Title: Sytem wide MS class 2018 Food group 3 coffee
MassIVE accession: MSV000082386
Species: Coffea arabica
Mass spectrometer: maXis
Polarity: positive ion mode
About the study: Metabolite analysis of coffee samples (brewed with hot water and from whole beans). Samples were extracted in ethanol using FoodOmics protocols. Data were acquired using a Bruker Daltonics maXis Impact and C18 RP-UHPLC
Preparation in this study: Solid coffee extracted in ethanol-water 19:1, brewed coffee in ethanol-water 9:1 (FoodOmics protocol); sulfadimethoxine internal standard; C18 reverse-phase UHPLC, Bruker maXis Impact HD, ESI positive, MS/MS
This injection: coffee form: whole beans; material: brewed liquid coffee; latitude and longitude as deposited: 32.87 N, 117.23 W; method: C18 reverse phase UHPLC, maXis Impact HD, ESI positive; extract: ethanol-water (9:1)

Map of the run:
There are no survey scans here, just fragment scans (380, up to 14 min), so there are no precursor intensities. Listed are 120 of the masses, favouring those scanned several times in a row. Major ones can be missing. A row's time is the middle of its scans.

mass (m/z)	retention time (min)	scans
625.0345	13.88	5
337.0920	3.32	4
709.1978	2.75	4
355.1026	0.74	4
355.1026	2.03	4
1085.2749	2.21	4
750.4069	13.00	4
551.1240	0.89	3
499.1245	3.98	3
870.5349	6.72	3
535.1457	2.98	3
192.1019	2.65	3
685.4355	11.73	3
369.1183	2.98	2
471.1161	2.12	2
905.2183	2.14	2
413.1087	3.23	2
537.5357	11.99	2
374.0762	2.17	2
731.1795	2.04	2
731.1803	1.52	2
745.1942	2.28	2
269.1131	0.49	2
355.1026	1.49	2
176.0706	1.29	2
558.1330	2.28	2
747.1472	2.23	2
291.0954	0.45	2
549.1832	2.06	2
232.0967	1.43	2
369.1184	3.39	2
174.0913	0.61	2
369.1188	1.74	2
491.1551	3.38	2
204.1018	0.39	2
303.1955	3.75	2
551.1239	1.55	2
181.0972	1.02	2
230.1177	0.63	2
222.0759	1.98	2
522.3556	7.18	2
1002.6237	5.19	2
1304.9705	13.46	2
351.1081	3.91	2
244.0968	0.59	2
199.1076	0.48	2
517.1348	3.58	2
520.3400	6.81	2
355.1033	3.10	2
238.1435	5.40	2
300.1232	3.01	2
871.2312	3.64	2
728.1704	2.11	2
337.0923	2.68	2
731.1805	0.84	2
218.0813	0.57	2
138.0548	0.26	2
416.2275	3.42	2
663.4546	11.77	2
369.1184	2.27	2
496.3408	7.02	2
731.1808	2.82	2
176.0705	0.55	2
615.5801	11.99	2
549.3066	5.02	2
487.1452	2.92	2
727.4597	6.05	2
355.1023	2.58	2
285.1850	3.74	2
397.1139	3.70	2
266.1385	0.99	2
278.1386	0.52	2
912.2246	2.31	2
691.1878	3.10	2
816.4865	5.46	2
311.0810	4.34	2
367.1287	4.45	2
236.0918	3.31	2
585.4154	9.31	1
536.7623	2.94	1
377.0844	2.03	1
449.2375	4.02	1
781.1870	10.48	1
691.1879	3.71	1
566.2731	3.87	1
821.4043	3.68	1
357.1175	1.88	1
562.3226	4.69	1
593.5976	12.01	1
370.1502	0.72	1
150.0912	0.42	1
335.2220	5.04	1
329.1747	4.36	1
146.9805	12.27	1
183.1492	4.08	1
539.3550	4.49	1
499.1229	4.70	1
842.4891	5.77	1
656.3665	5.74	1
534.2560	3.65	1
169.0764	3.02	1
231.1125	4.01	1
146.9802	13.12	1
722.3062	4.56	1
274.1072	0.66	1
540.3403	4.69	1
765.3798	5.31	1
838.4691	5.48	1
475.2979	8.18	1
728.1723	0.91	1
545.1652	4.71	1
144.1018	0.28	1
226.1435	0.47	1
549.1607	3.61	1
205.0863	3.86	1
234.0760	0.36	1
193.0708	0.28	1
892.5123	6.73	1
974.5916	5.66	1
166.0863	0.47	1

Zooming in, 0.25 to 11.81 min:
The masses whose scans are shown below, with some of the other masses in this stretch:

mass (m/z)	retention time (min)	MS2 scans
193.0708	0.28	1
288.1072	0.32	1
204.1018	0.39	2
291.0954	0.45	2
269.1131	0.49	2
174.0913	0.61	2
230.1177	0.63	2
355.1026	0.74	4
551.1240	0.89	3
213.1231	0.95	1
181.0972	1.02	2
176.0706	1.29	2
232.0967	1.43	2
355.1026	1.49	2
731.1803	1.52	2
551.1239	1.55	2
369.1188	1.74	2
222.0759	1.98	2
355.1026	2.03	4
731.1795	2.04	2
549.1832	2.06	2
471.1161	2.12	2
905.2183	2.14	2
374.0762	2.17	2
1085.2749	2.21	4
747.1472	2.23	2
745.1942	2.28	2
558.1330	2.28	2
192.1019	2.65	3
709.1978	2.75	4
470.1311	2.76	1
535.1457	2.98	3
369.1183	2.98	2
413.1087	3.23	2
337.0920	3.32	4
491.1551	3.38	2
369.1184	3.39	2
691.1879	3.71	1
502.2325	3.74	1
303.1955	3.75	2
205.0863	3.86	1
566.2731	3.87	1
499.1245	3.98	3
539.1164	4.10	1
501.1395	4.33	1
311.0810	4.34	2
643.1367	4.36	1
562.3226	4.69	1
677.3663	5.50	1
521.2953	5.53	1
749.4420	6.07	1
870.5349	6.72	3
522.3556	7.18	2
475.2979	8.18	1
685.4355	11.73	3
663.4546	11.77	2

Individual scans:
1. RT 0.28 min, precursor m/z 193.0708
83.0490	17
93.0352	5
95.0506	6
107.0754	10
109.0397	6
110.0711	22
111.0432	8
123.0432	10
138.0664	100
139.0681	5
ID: Tentative composition C7H13O6+. This spectrum alone may not be enough to confirm it. Much of the strong signal is not assigned to this ion.

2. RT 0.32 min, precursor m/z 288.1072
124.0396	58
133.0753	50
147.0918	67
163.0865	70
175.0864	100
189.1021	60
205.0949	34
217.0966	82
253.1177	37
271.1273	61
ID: Tentative composition C11H15N5NaO3+. Another ion of the same compound would help confirm this.
Assigned peaks:
- m/z 124.0396 C6H6NO2+
- m/z 133.0753 C8H9N2+
- m/z 147.0918 C9H11N2+
- m/z 163.0865 C9H11N2O+
- m/z 175.0864 C10H11N2O+
- m/z 205.0949 C9H14N2NaO2+ (loss of C2HN3O)
- m/z 217.0966 C10H11N5O+•

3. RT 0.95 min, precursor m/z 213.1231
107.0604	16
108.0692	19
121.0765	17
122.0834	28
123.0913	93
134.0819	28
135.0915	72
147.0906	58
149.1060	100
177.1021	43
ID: C10H17N2O3+; most likely C10H16N2O3 as [M+H]+. No structure assigned. Likely class: Diazines.
Ranked candidates for C10H16N2O3 [M+H]+:
- 4-(5,6-dimethylpyrazin-2-yl)butane-1,2,3-triol, Cc1ncc(CC(O)C(O)CO)nc1C, p=0.13
- Cc1cnc(C)c(CC(O)C(O)CO)n1 (in silico), p=0.06
- Cc1cnc(CC(O)C(O)CO)c(C)n1 (in silico), p=0.03
- other, p=0.78
Assigned peaks:
- m/z 107.0604 C6H7N2+
- m/z 108.0692 C6H8N2+•
- m/z 121.0765 C7H9N2+ (loss of C3H8O3)
- m/z 122.0834 C7H10N2+•
- m/z 123.0913 C7H11N2+ (loss of C3H6O3)
- m/z 134.0819 C5H12NO3+ (loss of C5H5N)
- m/z 135.0915 C8H11N2+ (loss of C2H6O3)
- m/z 177.1021 C10H13N2O+ (loss of 2 H2O)

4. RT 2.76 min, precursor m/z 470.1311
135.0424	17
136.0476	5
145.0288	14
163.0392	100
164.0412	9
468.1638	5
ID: No confident match or formula.

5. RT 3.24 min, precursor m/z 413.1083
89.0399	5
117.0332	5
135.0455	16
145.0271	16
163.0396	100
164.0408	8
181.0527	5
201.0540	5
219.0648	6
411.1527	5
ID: Formula candidates: C20H18FN4O3S+, score 0.81. If C20H18FN4O3S+: peaks explained: 219.0648 C13H12FS+, 201.0540 C12H9O3+, 181.0527 C7H6FN4O+, 135.0455 C5H8FO3+, 117.0332 C8H5O+, 89.0399 C4H6FO+.

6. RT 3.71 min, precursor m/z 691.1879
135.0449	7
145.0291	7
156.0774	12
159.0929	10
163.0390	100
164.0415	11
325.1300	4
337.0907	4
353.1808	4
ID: C32H35O17+; most likely C32H34O17 as [M+H]+. No structure assigned.
Assigned peaks:
- m/z 135.0449 C8H7O2+
- m/z 145.0291 C9H5O2+
- m/z 337.0907 C16H17O8+

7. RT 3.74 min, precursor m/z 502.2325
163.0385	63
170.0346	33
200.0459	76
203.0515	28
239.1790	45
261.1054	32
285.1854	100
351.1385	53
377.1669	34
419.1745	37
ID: No annotation.

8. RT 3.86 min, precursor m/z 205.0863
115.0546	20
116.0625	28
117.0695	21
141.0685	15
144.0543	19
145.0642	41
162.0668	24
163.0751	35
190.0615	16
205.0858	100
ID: Composition C12H13O3+; not identified further.
Assigned peaks:
- m/z 115.0546 C9H7+ (loss of C3H6O3)
- m/z 116.0625 C9H8+•
- m/z 117.0695 C9H9+ (loss of C3H4O3)
- m/z 145.0642 C10H9O+ (loss of C2H4O2)
- m/z 162.0668 C10H10O2+•
- m/z 163.0751 C10H11O2+ (loss of C2H2O)
- m/z 205.0858 C12H13O3+ precursor

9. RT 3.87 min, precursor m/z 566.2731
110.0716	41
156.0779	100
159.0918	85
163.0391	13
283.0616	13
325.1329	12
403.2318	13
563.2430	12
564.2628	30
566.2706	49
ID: C28H36N7O6+; most likely C28H35N7O6 as [M+H]+. No structure assigned.
Ranked candidates for C28H35N7O6 [M+H]+:
- CCC(C)C(NC(=O)C1CCC(=O)N1)C(=O)NC(Cc1c[nH]c2ccccc12)C(=O)NC(Cc1cnc[nH]1)C(=O)O (in silico), p=0.16
- CC(C)CC(NC(=O)C1CCC(=O)N1)C(=O)NC(Cc1c[nH]c2ccccc12)C(=O)NC(Cc1cnc[nH]1)C(=O)O (in silico), p=0.06
- other, p=0.78
Assigned peaks:
- m/z 110.0716 C5H8N3+
- m/z 159.0918 C10H11N2+
- m/z 325.1329 C22H17N2O+
- m/z 566.2706 C28H36N7O6+ precursor

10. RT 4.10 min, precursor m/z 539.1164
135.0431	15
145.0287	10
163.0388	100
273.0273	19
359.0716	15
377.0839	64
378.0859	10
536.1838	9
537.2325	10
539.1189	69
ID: Isochlorogenic acid A, O=C(C=Cc1ccc(O)c(O)c1)OC1CC(O)(C(=O)O)CC(OC(=O)C=Cc2ccc(O)c(O)c2)C1O or a close isomer (C25H24O12, [M+Na]+).
Ranked candidates for C25H24O12 [M+Na]+:
- Isochlorogenic acid A, O=C(C=Cc1ccc(O)c(O)c1)OC1CC(O)(C(=O)O)CC(OC(=O)C=Cc2ccc(O)c(O)c2)C1O, p=0.27
- O=C(C=Cc1ccc(O)c(O)c1)OC1CC(OC(=O)C=Cc2ccc(O)c(O)c2)C(O)C(O)(C(=O)O)C1, p=0.12
- 1,4-Dicaffeoylquinic acid, O=C(C=Cc1ccc(O)c(O)c1)OC1C(O)CC(OC(=O)C=Cc2ccc(O)c(O)c2)(C(=O)O)CC1O, p=0.09
- O=C(C=Cc1ccc(O)c(O)c1)OC1CCC(OC(=O)C=Cc2ccc(O)c(O)c2)(C(=O)O)C(O)C1O, p=0.06
- O=C(C=Cc1ccc(O)c(O)c1)OC1CC(O)(C(=O)O)CC(O)C1OC(=O)C=Cc1cccc(O)c1O, p=0.05
- other, p=0.41
Assigned peaks:
- m/z 145.0287 C9H5O2+
- m/z 377.0839 C16H18NaO9+
- m/z 539.1189 C25H24NaO12+ precursor

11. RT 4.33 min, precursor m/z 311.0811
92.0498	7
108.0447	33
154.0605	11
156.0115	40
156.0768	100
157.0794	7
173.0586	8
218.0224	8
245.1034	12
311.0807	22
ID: Likely Sulfadimethoxine, COc1cc(NS(=O)(=O)c2ccc(N)cc2)nc(OC)n1 (C12H14N4O4S, [M+H]+). Likely class: Benzene and substituted derivatives.
Ranked candidates for C12H14N4O4S [M+H]+:
- Sulfadimethoxine, COc1cc(NS(=O)(=O)c2ccc(N)cc2)nc(OC)n1, p=0.79
- sulphamoprine, COc1cc(OC)nc(NS(=O)(=O)c2ccc(N)cc2)n1, p=0.09
- Sulfadoxine, COc1ncnc(NS(=O)(=O)c2ccc(N)cc2)c1OC, p=0.05
- other, p=0.07
Assigned peaks:
- m/z 92.0498 C6H6N+ (piece *c1ccc(N)cc1)
- m/z 108.0447 C6H6NO+
- m/z 154.0605 C6H8N3O2+ (piece *Nc1cc(OC)nc(OC)n1)
- m/z 156.0115 C6H6NO2S+ (piece *S(=O)(=O)c1ccc(N)cc1)
- m/z 156.0768 C6H10N3O2+ (piece *Nc1cc(OC)nc(OC)n1)
- m/z 218.0224 C6H8N3O4S+ (piece *S(=O)(=O)Nc1cc(OC)nc(OC)n1)
- m/z 245.1034 C12H13N4O2+ (loss of H2O2S)
- m/z 311.0807 C12H15N4O4S+ precursor

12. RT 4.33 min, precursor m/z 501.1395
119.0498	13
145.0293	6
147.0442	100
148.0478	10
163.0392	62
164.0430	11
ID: C25H25O11+; most likely C25H24O11 as [M+H]+. No structure assigned. Likely class: Organooxygen compounds.
Ranked candidates for C25H24O11 [M+H]+:
- O=C(C=Cc1ccc(O)c(O)c1)OC1CC(O)(C(=O)O)CC(O)C1OC(=O)C=Cc1ccc(O)cc1, p=0.06
- O=C(C=Cc1cccc(O)c1)OC1CC(O)(C(=O)O)CC(O)C1OC(=O)C=Cc1ccc(O)c(O)c1, p=0.06
- other, p=0.88
Assigned peaks:
- m/z 119.0498 C8H7O+
- m/z 145.0293 C9H5O2+
- m/z 147.0442 C9H7O2+

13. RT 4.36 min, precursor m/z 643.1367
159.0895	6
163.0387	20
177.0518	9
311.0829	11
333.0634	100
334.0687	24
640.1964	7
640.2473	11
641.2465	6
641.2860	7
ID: Elutes with scan 11, and the two masses fit one molecule, C12H14N4O4S, as [M+H]+ there and [2M+Na]+ here. So this ion is probably C24H28N8NaO8S2+.
Assigned peaks:
- m/z 159.0895 C8H12N2Na+

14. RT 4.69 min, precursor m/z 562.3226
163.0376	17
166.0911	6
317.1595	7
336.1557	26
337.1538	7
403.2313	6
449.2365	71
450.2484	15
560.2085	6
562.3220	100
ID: C26H45N5NaO7+; most likely C26H45N5O7 as [M+Na]+. No structure assigned.
Assigned peaks:
- m/z 336.1557 C16H22N3O5+
- m/z 403.2313 C19H32N4NaO4+
- m/z 449.2365 C20H34N4NaO6+
- m/z 562.3220 C26H45N5NaO7+ precursor

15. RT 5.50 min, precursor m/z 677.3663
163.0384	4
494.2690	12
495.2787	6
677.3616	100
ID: C34H50N6NaO7+; most likely C34H50N6O7 as [M+Na]+. No structure assigned. Another ion of the same compound would help confirm this.
Assigned peaks:
- m/z 495.2787 C22H40N4NaO7+
- m/z 677.3616 C34H50N6NaO7+ precursor

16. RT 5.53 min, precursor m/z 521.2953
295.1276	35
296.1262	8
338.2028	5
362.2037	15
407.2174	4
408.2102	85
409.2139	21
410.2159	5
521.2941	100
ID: C24H42N4NaO7+; most likely C24H42N4O7 as [M+Na]+. No structure assigned. Likely class: Carboxylic acids and derivatives.
Assigned peaks:
- m/z 295.1276 C12H20N2NaO5+
- m/z 362.2037 C17H29N3NaO4+
- m/z 407.2174 C21H31N2O6+
- m/z 408.2102 C18H31N3NaO6+
- m/z 521.2941 C24H42N4NaO7+ precursor

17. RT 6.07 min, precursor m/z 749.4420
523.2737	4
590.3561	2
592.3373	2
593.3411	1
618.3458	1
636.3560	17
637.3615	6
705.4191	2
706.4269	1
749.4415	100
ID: Formula C42H53FN10O2 ([M+H]+), rings plus double bonds: 21. No structure assigned.
Assigned peaks:
- m/z 618.3458 C36H41FN9+
- m/z 749.4415 C42H54FN10O2+ precursor

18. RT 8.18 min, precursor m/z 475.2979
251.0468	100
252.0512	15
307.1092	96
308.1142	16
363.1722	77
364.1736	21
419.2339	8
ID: C28H44O4P+; most likely C28H43O4P as [M+H]+. No structure assigned. Likely class: Organic phosphoric acids and derivatives.
Assigned peaks:
- m/z 251.0468 C12H12O4P+
- m/z 307.1092 C16H20O4P+
- m/z 363.1722 C20H28O4P+
- m/z 419.2339 C24H36O4P+ (loss of C4H8)

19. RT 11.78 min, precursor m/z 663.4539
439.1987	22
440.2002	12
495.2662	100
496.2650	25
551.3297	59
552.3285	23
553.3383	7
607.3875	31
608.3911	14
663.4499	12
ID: [M+H]+ of Tris(2,4-di-tert-butylphenyl)phosphate (C42H63O4P); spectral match. CC(C)(C)c1ccc(OP(=O)(Oc2ccc(C(C)(C)C)cc2C(C)(C)C)Oc2ccc(C(C)(C)C)cc2C(C)(C)C)c(C(C)(C)C)c1. Class: Organic acids and derivatives / Organic phosphoric acids and derivatives.
Assigned peaks:
- m/z 495.2662 C30H40O4P+
- m/z 551.3297 C34H48O4P+
- m/z 663.4499 C42H64O4P+ precursor

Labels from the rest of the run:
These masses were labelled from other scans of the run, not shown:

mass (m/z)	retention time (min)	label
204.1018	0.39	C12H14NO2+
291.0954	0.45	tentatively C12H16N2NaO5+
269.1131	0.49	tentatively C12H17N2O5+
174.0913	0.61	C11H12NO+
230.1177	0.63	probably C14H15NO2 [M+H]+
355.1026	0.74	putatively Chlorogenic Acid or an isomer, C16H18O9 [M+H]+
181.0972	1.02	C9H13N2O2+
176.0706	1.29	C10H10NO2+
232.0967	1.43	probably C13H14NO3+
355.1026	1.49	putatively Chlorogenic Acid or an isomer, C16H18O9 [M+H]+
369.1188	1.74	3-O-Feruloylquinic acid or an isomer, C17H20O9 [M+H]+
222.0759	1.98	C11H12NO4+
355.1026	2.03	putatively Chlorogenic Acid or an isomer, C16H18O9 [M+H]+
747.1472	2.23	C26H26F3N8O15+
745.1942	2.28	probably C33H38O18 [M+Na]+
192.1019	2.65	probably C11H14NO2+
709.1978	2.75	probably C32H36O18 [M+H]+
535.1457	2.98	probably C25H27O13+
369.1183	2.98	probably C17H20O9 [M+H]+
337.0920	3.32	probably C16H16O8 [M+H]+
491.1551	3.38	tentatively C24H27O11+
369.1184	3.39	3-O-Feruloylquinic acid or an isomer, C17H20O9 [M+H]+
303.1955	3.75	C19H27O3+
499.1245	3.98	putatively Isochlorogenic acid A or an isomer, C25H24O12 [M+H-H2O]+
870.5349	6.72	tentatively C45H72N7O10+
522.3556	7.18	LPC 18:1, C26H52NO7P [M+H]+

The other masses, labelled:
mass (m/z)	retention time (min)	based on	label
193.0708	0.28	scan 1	tentatively C7H13O6+ (the spectrum may be mixed)
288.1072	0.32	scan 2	tentatively C11H15N5NaO3+
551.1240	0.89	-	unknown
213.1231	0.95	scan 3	probably C10H16N2O3 [M+H]+
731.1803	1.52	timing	probably [2M+Na]+ of the molecule that gives 355.1026 (putatively Chlorogenic Acid or an isomer)
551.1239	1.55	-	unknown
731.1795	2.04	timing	probably [2M+Na]+ of the molecule that gives 355.1026 (putatively Chlorogenic Acid or an isomer)
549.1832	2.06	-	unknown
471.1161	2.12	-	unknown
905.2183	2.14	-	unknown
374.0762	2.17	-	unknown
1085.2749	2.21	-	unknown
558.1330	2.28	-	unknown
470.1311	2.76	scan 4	unknown
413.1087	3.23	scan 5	unknown
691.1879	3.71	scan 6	probably C32H34O17 [M+H]+
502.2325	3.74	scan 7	unknown
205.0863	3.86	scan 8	C12H13O3+
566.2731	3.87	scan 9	probably C28H35N7O6 [M+H]+
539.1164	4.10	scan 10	Isochlorogenic acid A or an isomer, C25H24O12 [M+Na]+
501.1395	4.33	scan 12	probably C25H24O11 [M+H]+
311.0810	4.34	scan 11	likely Sulfadimethoxine, C12H14N4O4S [M+H]+, often an added standard
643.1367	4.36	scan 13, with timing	probably [2M+Na]+ of the molecule that gives 311.0810 (likely Sulfadimethoxine), often an added standard
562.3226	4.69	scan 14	probably C26H45N5O7 [M+Na]+
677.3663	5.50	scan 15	probably C34H50N6O7 [M+Na]+
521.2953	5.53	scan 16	probably C24H42N4O7 [M+Na]+
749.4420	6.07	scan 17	probably C42H53FN10O2 [M+H]+
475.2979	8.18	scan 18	probably C28H43O4P [M+H]+
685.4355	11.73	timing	probably [M+Na]+ of the molecule that gives 663.4546 (putatively Tris(2,4-di-tert-butylphenyl)phosphate), usually a lab contaminant
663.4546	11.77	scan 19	putatively Tris(2,4-di-tert-butylphenyl)phosphate, C42H63O4P [M+H]+, usually a lab contaminant

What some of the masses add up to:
- At 1.49 min, 2 masses probably come from one molecule, putatively Chlorogenic Acid or an isomer (C16H18O9): 355.1026 [M+H]+ and 731.1803 [2M+Na]+.
- At 2.03 min, 2 masses probably come from one molecule, putatively Chlorogenic Acid or an isomer (C16H18O9): 355.1026 [M+H]+ and 731.1795 [2M+Na]+.
- At 4.34 min, 2 masses probably come from one molecule, likely Sulfadimethoxine (C12H14N4O4S), often an added standard: 311.0810 [M+H]+ and 643.1367 [2M+Na]+.
- At 11.77 min, 2 masses probably come from one molecule, putatively Tris(2,4-di-tert-butylphenyl)phosphate (C42H63O4P), usually a lab contaminant: 663.4546 [M+H]+ and 685.4355 [M+Na]+.